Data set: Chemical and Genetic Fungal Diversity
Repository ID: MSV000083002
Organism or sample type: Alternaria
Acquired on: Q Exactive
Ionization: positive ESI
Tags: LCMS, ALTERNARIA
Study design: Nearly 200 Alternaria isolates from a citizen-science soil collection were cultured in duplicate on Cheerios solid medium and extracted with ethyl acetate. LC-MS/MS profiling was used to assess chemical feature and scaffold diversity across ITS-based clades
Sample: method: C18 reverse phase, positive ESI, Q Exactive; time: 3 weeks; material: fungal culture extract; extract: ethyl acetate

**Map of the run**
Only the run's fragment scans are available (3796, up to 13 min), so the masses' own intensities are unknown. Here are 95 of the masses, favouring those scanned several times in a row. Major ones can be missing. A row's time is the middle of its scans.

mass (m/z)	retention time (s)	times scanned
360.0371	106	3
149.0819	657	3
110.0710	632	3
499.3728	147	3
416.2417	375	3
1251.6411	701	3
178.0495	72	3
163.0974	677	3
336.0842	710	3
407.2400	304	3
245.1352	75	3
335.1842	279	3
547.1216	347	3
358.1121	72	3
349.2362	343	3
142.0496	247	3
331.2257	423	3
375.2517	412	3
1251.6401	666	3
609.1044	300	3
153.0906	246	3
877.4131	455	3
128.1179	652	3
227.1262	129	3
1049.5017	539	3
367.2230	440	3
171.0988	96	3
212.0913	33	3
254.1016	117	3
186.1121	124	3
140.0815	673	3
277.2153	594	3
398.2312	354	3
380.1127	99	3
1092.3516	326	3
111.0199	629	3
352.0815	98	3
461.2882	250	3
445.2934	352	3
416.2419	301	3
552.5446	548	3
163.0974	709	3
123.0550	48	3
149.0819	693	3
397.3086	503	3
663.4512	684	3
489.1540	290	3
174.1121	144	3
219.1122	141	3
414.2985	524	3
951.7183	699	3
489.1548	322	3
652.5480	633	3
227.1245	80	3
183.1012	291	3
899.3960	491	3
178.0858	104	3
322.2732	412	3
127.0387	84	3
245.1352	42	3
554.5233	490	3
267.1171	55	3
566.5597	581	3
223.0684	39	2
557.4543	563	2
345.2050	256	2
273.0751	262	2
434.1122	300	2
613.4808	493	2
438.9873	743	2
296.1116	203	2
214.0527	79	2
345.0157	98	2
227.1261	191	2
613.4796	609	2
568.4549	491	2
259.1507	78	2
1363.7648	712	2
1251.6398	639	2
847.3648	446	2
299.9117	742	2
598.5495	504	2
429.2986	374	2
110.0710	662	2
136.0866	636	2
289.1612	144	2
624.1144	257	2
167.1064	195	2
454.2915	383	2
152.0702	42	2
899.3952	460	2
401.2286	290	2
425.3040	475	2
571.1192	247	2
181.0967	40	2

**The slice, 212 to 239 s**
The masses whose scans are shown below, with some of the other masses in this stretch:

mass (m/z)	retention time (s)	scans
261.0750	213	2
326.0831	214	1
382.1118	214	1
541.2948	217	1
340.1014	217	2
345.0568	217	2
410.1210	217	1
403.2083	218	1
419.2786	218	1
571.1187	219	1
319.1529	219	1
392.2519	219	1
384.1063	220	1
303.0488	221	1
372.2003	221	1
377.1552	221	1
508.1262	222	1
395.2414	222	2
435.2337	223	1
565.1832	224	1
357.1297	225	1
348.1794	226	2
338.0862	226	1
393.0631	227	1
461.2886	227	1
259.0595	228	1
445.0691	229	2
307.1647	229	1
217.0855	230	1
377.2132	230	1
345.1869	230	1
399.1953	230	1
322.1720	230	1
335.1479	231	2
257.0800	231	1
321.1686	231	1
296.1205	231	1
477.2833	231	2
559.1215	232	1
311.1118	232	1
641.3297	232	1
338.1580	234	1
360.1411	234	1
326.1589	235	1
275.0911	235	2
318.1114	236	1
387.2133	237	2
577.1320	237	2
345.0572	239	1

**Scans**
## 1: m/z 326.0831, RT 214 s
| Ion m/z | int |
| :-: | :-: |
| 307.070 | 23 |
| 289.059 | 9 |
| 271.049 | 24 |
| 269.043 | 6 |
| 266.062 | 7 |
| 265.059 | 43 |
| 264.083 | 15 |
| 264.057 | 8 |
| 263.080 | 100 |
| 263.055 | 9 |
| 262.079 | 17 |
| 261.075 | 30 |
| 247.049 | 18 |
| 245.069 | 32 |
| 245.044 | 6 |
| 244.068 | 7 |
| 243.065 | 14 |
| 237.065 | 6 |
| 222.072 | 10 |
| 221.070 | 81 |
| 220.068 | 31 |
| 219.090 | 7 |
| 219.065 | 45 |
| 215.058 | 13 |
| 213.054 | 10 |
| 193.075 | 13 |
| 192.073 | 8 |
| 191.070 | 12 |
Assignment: Likely iron adduct ion: FeC9H24N3O4S+. Confidence 0.72.

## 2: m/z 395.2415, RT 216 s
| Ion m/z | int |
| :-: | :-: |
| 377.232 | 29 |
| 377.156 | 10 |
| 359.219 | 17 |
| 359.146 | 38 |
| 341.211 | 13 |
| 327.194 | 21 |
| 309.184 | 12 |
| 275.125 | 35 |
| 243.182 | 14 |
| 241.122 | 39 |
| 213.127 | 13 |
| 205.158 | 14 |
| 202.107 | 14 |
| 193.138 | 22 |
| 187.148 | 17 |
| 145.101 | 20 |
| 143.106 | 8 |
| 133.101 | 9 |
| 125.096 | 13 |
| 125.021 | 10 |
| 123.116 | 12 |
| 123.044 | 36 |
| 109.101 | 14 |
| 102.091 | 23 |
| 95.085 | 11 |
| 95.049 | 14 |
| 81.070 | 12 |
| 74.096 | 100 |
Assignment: Ion C22H35O6+, likely [M+H]+ of C22H34O6; structure open.

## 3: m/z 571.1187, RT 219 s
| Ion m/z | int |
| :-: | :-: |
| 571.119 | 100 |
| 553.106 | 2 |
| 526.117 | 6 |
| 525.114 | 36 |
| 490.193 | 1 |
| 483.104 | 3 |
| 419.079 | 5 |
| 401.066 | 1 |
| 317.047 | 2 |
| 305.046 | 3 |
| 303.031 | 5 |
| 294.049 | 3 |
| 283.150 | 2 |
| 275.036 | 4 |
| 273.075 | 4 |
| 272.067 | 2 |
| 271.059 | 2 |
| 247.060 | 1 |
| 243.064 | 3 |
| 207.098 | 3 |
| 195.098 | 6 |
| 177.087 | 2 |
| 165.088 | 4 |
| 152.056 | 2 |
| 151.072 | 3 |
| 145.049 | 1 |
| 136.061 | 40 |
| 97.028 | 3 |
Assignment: Ion formula probably C29H24NaO11+. This ion alone may not settle the call.

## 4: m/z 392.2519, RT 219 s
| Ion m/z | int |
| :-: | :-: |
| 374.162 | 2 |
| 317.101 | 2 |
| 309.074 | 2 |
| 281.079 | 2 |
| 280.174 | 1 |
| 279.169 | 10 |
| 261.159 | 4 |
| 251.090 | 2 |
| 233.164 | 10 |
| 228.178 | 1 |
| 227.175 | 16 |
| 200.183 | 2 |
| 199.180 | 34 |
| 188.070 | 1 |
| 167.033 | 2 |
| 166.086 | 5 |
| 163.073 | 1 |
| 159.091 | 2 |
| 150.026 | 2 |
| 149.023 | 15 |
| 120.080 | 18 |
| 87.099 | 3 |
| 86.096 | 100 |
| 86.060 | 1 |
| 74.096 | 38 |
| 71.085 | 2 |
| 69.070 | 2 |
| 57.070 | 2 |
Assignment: Ion C21H34N3O4+, likely [M+H]+ of C21H33N3O4; structure open. Confidence 0.96. Class: Polypeptides.
Annotated peaks: m/z 74.096 C4H12N+; m/z 86.096 C5H12N+; m/z 120.080 C8H10N+; m/z 149.023 C8H5O3+; m/z 166.086 C9H12NO2+; m/z 199.180 C11H23N2O+; m/z 227.175 C12H23N2O2+; m/z 233.164 C14H21N2O+; m/z 279.169 C15H23N2O3+
Structure candidates for C21H33N3O4 [M+H]+, most likely first: Leu-Leu-Phe, CC(C)CC(N)C(=O)NC(CC(C)C)C(=O)NC(Cc1ccccc1)C(=O)O: 0.14; Ile-Leu-Phe, CCC(C)C(N)C(=O)NC(CC(C)C)C(=O)NC(Cc1ccccc1)C(=O)O: 0.05; Ile-Ile-Phe, CCC(C)C(N)C(=O)NC(C(=O)NC(Cc1ccccc1)C(=O)O)C(C)CC: 0.04; Leu-Ile-Phe, CCC(C)C(NC(=O)C(N)CC(C)C)C(=O)NC(Cc1ccccc1)C(=O)O: 0.03; other: 0.74

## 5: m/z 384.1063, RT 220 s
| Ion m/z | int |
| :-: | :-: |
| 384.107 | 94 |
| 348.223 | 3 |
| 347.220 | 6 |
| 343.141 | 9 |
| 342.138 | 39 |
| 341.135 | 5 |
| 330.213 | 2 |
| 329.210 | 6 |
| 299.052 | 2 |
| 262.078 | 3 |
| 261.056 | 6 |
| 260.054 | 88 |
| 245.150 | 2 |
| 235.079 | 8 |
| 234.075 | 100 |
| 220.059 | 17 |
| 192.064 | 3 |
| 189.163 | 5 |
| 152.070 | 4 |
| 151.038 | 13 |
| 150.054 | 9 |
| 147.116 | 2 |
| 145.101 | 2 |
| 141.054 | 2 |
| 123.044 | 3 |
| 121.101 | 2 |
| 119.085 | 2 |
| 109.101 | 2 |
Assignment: Ion C20H18NO7+, likely [M+H]+ of C20H17NO7; structure open. Confidence 0.77.
Annotated peaks: m/z 150.054 C8H8NO2+; m/z 151.038 C8H7O3+; m/z 220.059 C11H10NO4+; m/z 234.075 C12H12NO4+; m/z 260.054 C13H10NO5+; m/z 384.107 C20H18NO7+ (precursor)

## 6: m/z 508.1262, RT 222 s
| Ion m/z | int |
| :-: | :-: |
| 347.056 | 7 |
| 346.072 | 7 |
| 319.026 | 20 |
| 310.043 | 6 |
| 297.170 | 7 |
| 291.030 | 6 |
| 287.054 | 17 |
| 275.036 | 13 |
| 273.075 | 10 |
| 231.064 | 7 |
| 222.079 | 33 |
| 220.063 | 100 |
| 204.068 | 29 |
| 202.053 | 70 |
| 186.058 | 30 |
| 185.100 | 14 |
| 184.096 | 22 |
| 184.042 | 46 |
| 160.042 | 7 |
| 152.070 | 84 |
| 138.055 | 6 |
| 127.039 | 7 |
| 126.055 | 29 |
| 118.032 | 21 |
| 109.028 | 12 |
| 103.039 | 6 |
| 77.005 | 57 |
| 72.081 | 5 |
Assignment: Candidate ion formulas, none certain: C23H26NO10S+, score 0.69. Under C23H26NO10S+: peaks explained: 347.056 C17H15O6S+, 346.072 C17H16NO5S+, 319.026 C15H11O6S+, 287.054 C15H11O6+, 275.036 C14H11O4S+, 273.075 C15H13O5+, 231.064 C13H11O4+, 222.079 C8H16NO4S+, 220.063 C8H14NO4S+, 204.068 C8H14NO3S+, 202.053 C8H12NO3S+, 186.058 C8H12NO2S+, 185.100 C10H17OS+, 184.096 C9H14NO3+, 184.042 C8H10NO2S+, 160.042 C6H10NO2S+, 152.070 C8H10NO2+, 127.039 C6H7O3+, 109.028 C6H5O2+, 103.039 C4H7O3+, 77.005 C2H5OS+.

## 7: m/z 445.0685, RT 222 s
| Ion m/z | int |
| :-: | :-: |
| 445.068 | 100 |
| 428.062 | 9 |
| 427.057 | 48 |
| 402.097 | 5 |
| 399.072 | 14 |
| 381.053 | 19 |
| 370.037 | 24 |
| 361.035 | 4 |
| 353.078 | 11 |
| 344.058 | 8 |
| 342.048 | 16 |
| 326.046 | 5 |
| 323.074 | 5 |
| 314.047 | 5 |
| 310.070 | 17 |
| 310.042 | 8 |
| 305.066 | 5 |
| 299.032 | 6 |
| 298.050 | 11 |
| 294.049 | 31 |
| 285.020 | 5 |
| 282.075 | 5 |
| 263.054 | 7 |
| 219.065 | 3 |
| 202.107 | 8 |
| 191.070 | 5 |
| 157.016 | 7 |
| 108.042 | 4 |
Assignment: Mass differences fit H2O to 427.057, CH2O2 + H2O to 381.053, C2H5NO2 to 370.037.

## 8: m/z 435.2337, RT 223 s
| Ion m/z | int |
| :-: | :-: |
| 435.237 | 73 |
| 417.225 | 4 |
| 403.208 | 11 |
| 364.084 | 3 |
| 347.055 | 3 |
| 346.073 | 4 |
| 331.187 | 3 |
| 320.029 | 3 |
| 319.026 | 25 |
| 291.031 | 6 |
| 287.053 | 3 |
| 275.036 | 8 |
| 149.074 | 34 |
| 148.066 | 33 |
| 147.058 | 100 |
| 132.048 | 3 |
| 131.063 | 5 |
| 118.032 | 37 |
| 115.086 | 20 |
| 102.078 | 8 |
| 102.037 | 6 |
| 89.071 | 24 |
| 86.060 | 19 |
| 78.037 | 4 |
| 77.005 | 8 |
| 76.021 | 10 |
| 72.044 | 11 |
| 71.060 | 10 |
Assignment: Mass differences fit CH4O to 403.208. Small ions: 115.086 C5H11N2O+, 89.071 C3H9N2O+, 86.060 C4H8NO+, 72.044 C3H6NO+, 71.060 C3H7N2+.

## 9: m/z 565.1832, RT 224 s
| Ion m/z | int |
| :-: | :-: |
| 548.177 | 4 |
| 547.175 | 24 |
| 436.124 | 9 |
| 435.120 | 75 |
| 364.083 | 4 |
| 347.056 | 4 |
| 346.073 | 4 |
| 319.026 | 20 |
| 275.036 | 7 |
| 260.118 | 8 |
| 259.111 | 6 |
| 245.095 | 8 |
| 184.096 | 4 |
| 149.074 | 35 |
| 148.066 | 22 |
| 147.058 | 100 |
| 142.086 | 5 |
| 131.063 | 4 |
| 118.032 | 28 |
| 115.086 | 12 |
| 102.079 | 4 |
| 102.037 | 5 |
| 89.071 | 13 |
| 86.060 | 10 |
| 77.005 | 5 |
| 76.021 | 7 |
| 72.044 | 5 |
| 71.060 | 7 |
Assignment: Candidate ion formulas, none certain: C26H33N2O10S+, score 0.63. Under C26H33N2O10S+: fragments: 547.175 C26H31N2O9S+, 435.120 C20H23N2O7S+, 319.026 C15H11O6S+, 275.036 C14H11O4S+, 149.074 C5H13N2OS+, 147.058 C5H11N2OS+, 142.086 C7H12NO2+, 118.032 C4H8NOS+, 115.086 C5H11N2O+, 102.037 C4H8NS+, 89.071 C3H9N2O+, 86.060 C4H8NO+, 77.005 C2H5OS+, 76.021 C2H6NS+, 72.044 C3H6NO+, 71.060 C3H7N2+.

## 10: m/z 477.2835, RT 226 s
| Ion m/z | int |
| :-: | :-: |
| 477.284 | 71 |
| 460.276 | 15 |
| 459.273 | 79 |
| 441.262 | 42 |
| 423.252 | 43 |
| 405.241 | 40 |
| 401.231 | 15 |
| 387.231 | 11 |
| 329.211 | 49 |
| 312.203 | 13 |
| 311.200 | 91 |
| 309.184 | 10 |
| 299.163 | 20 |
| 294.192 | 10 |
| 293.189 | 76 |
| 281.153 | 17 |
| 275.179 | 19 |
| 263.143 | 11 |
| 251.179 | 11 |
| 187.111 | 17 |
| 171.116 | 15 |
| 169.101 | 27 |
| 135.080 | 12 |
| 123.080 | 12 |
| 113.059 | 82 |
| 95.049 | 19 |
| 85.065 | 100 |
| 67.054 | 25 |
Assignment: Ion C27H41O7+, likely [M+H]+ of C27H40O7; structure open. Confidence 0.79.
Annotated peaks: m/z 67.054 C5H7+; m/z 85.065 C5H9O+; m/z 95.049 C6H7O+; m/z 113.059 C6H9O2+; m/z 123.080 C8H11O+; m/z 135.080 C9H11O+; m/z 169.101 C13H13+; m/z 171.116 C13H15+; m/z 187.111 C13H15O+; m/z 251.179 C19H23+; m/z 299.163 C19H23O3+; m/z 311.200 C21H27O2+; m/z 329.211 C21H29O3+; m/z 387.231 C27H31O2+; m/z 401.231 C24H33O5+; m/z 405.241 C27H33O3+; m/z 423.252 C27H35O4+; m/z 441.262 C27H37O5+; m/z 459.273 C27H39O6+; m/z 477.284 C27H41O7+ (precursor)

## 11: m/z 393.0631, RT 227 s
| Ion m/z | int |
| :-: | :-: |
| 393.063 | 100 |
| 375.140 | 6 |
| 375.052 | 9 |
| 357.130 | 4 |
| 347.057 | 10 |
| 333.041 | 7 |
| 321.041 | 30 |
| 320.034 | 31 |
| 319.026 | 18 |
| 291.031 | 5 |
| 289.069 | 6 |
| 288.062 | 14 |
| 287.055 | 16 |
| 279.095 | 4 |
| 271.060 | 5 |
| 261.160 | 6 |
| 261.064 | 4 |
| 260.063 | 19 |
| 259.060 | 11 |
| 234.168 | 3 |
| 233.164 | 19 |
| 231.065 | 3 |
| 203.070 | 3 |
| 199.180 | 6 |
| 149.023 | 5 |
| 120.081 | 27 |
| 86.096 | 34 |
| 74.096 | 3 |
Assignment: Likely metal adduct ion. Confidence 0.52.

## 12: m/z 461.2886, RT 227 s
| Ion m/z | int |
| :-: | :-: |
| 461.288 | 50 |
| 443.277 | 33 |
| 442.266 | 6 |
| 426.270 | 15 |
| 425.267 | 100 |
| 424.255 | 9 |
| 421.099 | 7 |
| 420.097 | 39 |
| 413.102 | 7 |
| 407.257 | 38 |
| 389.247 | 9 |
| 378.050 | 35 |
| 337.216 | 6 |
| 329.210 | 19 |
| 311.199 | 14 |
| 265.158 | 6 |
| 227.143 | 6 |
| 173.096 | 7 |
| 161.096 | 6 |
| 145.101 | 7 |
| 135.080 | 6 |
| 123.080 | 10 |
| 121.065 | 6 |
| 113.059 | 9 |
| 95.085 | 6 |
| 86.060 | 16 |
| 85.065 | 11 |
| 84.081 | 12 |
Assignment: Mass differences fit H2O to 443.277, 2 H2O to 425.267, 3 H2O to 407.257. Small ions: 145.101 C11H13+, 135.080 C9H11O+, 123.080 C8H11O+, 121.065 C8H9O+, 113.059 C6H9O2+, 95.085 C7H11+, 86.060 C4H8NO+, 85.065 C5H9O+, 84.081 C5H10N+.

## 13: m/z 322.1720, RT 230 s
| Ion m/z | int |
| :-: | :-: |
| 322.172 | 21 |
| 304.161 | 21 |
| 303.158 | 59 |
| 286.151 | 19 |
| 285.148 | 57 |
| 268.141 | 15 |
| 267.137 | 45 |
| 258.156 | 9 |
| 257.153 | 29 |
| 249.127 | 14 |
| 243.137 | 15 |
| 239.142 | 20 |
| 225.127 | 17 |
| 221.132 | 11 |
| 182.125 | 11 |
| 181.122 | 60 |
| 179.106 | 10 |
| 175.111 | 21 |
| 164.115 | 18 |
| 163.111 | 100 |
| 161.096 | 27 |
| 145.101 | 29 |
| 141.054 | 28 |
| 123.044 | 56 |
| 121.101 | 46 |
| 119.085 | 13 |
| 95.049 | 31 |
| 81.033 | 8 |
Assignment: Ion C18H25O5+, likely [M+H]+ of C18H24O5; structure open. What was isolated is the M+1 isotope of that ion. Confidence 0.81.

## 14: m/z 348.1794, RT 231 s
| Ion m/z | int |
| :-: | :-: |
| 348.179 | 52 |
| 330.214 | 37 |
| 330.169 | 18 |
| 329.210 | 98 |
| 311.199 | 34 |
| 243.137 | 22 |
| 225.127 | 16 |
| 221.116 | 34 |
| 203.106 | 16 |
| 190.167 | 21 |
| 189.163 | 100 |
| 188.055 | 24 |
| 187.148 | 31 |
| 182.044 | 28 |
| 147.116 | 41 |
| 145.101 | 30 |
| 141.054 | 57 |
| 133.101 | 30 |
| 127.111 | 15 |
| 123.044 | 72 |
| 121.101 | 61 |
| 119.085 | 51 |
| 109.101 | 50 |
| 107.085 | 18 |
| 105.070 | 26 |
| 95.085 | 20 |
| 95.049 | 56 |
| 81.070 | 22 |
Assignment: Ion C19H26NO5+, likely [M+H]+ of C19H25NO5; structure open. Confidence 0.92.
Annotated peaks: m/z 81.070 C6H9+; m/z 95.049 C6H7O+; m/z 95.085 C7H11+; m/z 105.070 C8H9+; m/z 107.085 C8H11+; m/z 109.101 C8H13+; m/z 119.085 C9H11+; m/z 121.101 C9H13+; m/z 123.044 C7H7O2+; m/z 127.111 C8H15O+; m/z 133.101 C10H13+; m/z 141.054 C7H9O3+; m/z 145.101 C11H13+; m/z 147.116 C11H15+; m/z 182.044 C8H8NO4+; m/z 187.148 C14H19+; m/z 188.055 C7H10NO5+; m/z 189.163 C14H21+; m/z 203.106 C13H15O2+; m/z 221.116 C13H17O3+; m/z 225.127 C16H17O+; m/z 243.137 C16H19O2+; m/z 330.169 C19H24NO4+; m/z 348.179 C19H26NO5+ (precursor)

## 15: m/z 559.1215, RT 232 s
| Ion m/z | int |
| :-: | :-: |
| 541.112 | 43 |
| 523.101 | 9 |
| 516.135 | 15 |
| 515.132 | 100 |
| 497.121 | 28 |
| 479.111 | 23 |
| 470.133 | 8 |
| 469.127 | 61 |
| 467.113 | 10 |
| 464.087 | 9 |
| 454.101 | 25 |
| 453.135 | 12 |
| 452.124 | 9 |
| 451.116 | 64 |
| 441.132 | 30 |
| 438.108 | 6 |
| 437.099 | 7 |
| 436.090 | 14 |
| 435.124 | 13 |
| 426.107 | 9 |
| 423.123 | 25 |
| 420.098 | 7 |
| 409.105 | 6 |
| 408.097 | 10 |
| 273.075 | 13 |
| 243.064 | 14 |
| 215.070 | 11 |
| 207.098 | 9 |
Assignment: Ion C30H23O11+, likely [M+H]+ of C30H22O11; structure open. Confidence 0.96.
Annotated peaks: m/z 215.070 C13H11O3+; m/z 243.064 C14H11O4+; m/z 273.075 C15H13O5+; m/z 408.097 C26H16O5+•; m/z 409.105 C26H17O5+; m/z 423.123 C27H19O5+; m/z 437.099 C27H17O6+; m/z 441.132 C27H21O6+; m/z 451.116 C28H19O6+; m/z 467.113 C28H19O7+; m/z 469.127 C28H21O7+; m/z 479.111 C29H19O7+; m/z 497.121 C29H21O8+; m/z 515.132 C29H23O9+; m/z 523.101 C30H19O9+; m/z 541.112 C30H21O10+
Structure candidates, most likely first: COc1cc(O)c(C(=O)O)c(-c2c(C)cc(O)c3oc4c(c23)C2(OC(=O)c3c(O)cc(OC)cc32)C(C)=CC4=O)c1 as [M+H]+: 0.26; COc1cc(O)c2c(c1)C1=C(c3c(O)c(O)cc(C)c3-c3cc(OC)cc(O)c3C(=O)O)C(=O)C(O)=CC1(C)OC2=O as [M+H-H2O]+: 0.03; other: 0.71

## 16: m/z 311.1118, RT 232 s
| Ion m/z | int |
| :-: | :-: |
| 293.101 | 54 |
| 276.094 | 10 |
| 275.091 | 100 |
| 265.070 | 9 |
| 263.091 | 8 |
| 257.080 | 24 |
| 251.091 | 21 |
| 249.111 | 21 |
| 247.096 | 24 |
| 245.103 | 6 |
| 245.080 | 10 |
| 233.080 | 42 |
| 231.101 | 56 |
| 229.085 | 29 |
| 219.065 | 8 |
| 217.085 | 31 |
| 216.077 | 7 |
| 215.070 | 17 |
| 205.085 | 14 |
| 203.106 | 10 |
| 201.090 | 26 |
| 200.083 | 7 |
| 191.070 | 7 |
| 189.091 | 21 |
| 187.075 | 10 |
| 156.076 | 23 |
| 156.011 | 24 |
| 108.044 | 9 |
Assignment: The ion is C15H19O7+. Confidence 1.00.
Annotated peaks: m/z 187.075 C12H11O2+; m/z 189.091 C12H13O2+; m/z 191.070 C11H11O3+; m/z 201.090 C13H13O2+; m/z 203.106 C13H15O2+; m/z 205.085 C12H13O3+; m/z 215.070 C13H11O3+; m/z 217.085 C13H13O3+; m/z 219.065 C12H11O4+; m/z 229.085 C14H13O3+; m/z 231.101 C14H15O3+; m/z 233.080 C13H13O4+; m/z 245.080 C14H13O4+; m/z 247.096 C14H15O4+; m/z 249.111 C14H17O4+; m/z 251.091 C13H15O5+; m/z 257.080 C15H13O4+; m/z 263.091 C14H15O5+; m/z 265.070 C13H13O6+; m/z 275.091 C15H15O5+; m/z 293.101 C15H17O6+

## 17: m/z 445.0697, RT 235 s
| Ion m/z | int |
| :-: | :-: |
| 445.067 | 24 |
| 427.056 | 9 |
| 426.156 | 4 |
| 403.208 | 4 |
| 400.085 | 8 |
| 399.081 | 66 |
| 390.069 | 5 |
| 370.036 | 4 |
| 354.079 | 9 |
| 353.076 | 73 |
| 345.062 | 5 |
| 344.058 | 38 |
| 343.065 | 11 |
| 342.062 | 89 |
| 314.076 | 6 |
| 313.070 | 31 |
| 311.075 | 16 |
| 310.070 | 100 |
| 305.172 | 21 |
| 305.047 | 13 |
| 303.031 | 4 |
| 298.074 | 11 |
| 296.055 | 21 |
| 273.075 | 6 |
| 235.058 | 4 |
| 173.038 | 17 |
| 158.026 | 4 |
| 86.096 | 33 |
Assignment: Small ions: 86.096 C5H12N+. Commonly read as 86.096 (leucine or isoleucine immonium), though other structures fit. Candidate ion formulas, none certain: C20H17N2O8S+, score 0.13.

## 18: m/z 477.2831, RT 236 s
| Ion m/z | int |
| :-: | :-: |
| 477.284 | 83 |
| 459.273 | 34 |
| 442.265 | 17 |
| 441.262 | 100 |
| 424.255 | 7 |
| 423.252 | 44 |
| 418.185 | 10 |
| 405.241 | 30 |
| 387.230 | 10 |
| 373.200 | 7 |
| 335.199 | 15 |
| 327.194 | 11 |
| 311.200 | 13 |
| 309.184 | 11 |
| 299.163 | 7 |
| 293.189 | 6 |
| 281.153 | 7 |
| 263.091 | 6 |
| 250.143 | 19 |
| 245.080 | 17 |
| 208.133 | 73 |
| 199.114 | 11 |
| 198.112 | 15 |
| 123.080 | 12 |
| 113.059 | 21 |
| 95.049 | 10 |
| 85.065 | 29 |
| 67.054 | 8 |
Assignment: The ion is C27H41O7+. Confidence 1.00.
Annotated peaks: m/z 67.054 C5H7+; m/z 85.065 C5H9O+; m/z 95.049 C6H7O+; m/z 113.059 C6H9O2+; m/z 123.080 C8H11O+; m/z 245.080 C14H13O4+; m/z 263.091 C14H15O5+; m/z 299.163 C19H23O3+; m/z 311.200 C21H27O2+; m/z 327.194 C21H27O3+; m/z 373.200 C22H29O5+; m/z 387.230 C27H31O2+; m/z 405.241 C27H33O3+; m/z 423.252 C27H35O4+; m/z 441.262 C27H37O5+; m/z 459.273 C27H39O6+; m/z 477.284 C27H41O7+ (precursor)

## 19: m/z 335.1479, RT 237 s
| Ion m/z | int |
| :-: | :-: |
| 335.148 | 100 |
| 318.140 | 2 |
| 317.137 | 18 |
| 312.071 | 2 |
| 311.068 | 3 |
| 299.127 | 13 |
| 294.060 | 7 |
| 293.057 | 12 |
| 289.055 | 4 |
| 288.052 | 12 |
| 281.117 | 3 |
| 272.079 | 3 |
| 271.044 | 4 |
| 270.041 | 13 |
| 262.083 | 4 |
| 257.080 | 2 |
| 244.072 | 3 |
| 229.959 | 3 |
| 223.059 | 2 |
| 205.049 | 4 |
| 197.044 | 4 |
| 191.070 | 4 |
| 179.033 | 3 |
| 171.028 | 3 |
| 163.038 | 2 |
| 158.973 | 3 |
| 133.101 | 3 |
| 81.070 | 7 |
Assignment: Ion C18H23O6+, likely [M+H]+ of C18H22O6; structure open. Confidence 0.77.
Annotated peaks: m/z 81.070 C6H9+; m/z 133.101 C10H13+; m/z 163.038 C9H7O3+; m/z 171.028 C7H7O5+; m/z 179.033 C9H7O4+; m/z 191.070 C11H11O3+; m/z 197.044 C9H9O5+; m/z 205.049 C11H9O4+; m/z 223.059 C11H11O5+; m/z 244.072 C14H12O4+•; m/z 257.080 C15H13O4+; m/z 262.083 C14H14O5+•; m/z 281.117 C18H17O3+; m/z 299.127 C18H19O4+; m/z 317.137 C18H21O5+; m/z 335.148 C18H23O6+ (precursor)

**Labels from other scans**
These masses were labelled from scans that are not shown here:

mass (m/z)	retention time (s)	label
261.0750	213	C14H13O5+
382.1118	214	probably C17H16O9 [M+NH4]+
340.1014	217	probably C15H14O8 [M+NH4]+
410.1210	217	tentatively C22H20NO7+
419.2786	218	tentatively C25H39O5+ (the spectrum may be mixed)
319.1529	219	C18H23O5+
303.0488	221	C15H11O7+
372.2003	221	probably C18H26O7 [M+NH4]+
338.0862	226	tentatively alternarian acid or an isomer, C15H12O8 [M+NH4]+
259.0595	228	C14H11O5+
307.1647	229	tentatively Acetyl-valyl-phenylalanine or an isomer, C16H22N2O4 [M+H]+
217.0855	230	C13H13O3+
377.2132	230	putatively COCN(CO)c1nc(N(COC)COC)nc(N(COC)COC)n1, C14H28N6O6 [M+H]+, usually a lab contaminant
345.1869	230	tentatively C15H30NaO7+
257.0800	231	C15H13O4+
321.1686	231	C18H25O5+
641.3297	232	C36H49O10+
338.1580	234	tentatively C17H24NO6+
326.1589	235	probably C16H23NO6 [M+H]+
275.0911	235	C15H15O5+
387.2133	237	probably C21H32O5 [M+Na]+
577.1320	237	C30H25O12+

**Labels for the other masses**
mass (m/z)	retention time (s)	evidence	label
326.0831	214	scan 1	probably an iron adduct ion
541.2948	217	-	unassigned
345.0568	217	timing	probably [M+Na]+ of the molecule that gives 340.1014 (C15H14O8)
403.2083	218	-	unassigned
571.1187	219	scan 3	tentatively C29H24NaO11+
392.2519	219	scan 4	probably C21H33N3O4 [M+H]+
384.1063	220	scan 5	probably C20H17NO7 [M+H]+
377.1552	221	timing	probably [M+Na]+ of the molecule that gives 372.2003 (C18H26O7)
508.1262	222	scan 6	unassigned
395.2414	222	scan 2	probably C22H34O6 [M+H]+
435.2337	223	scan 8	unassigned
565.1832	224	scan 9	unassigned
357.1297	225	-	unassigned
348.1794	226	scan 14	probably C19H25NO5 [M+H]+
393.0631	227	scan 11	probably a metal adduct ion
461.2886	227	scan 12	unassigned
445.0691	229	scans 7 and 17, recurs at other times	unassigned (perhaps background, or a peak's tail)
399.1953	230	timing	probably [M+Na]+ of the molecule that gives 377.2132 (putatively COCN(CO)c1nc(N(COC)COC)nc(N(COC)COC)n1), usually a lab contaminant
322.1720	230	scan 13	perhaps an isotope peak of C18H25O5+
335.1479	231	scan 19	probably C18H22O6 [M+H]+
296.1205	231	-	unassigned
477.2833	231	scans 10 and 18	probably C27H40O7 [M+H]+
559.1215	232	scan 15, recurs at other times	probably C30H22O11 [M+H]+ (perhaps background, or a peak's tail)
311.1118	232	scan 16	C15H19O7+
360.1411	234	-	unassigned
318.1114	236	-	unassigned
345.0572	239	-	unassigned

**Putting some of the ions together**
- At 217 s, 2 masses probably come from one molecule, C15H14O8: 340.1014 [M+NH4]+ and 345.0568 [M+Na]+.
- At 221 s, 2 masses probably come from one molecule, C18H26O7: 372.2003 [M+NH4]+ and 377.1552 [M+Na]+.
- At 230 s, 2 masses probably come from one molecule, putatively COCN(CO)c1nc(N(COC)COC)nc(N(COC)COC)n1 (C14H28N6O6), usually a lab contaminant: 377.2132 [M+H]+ and 399.1953 [M+Na]+.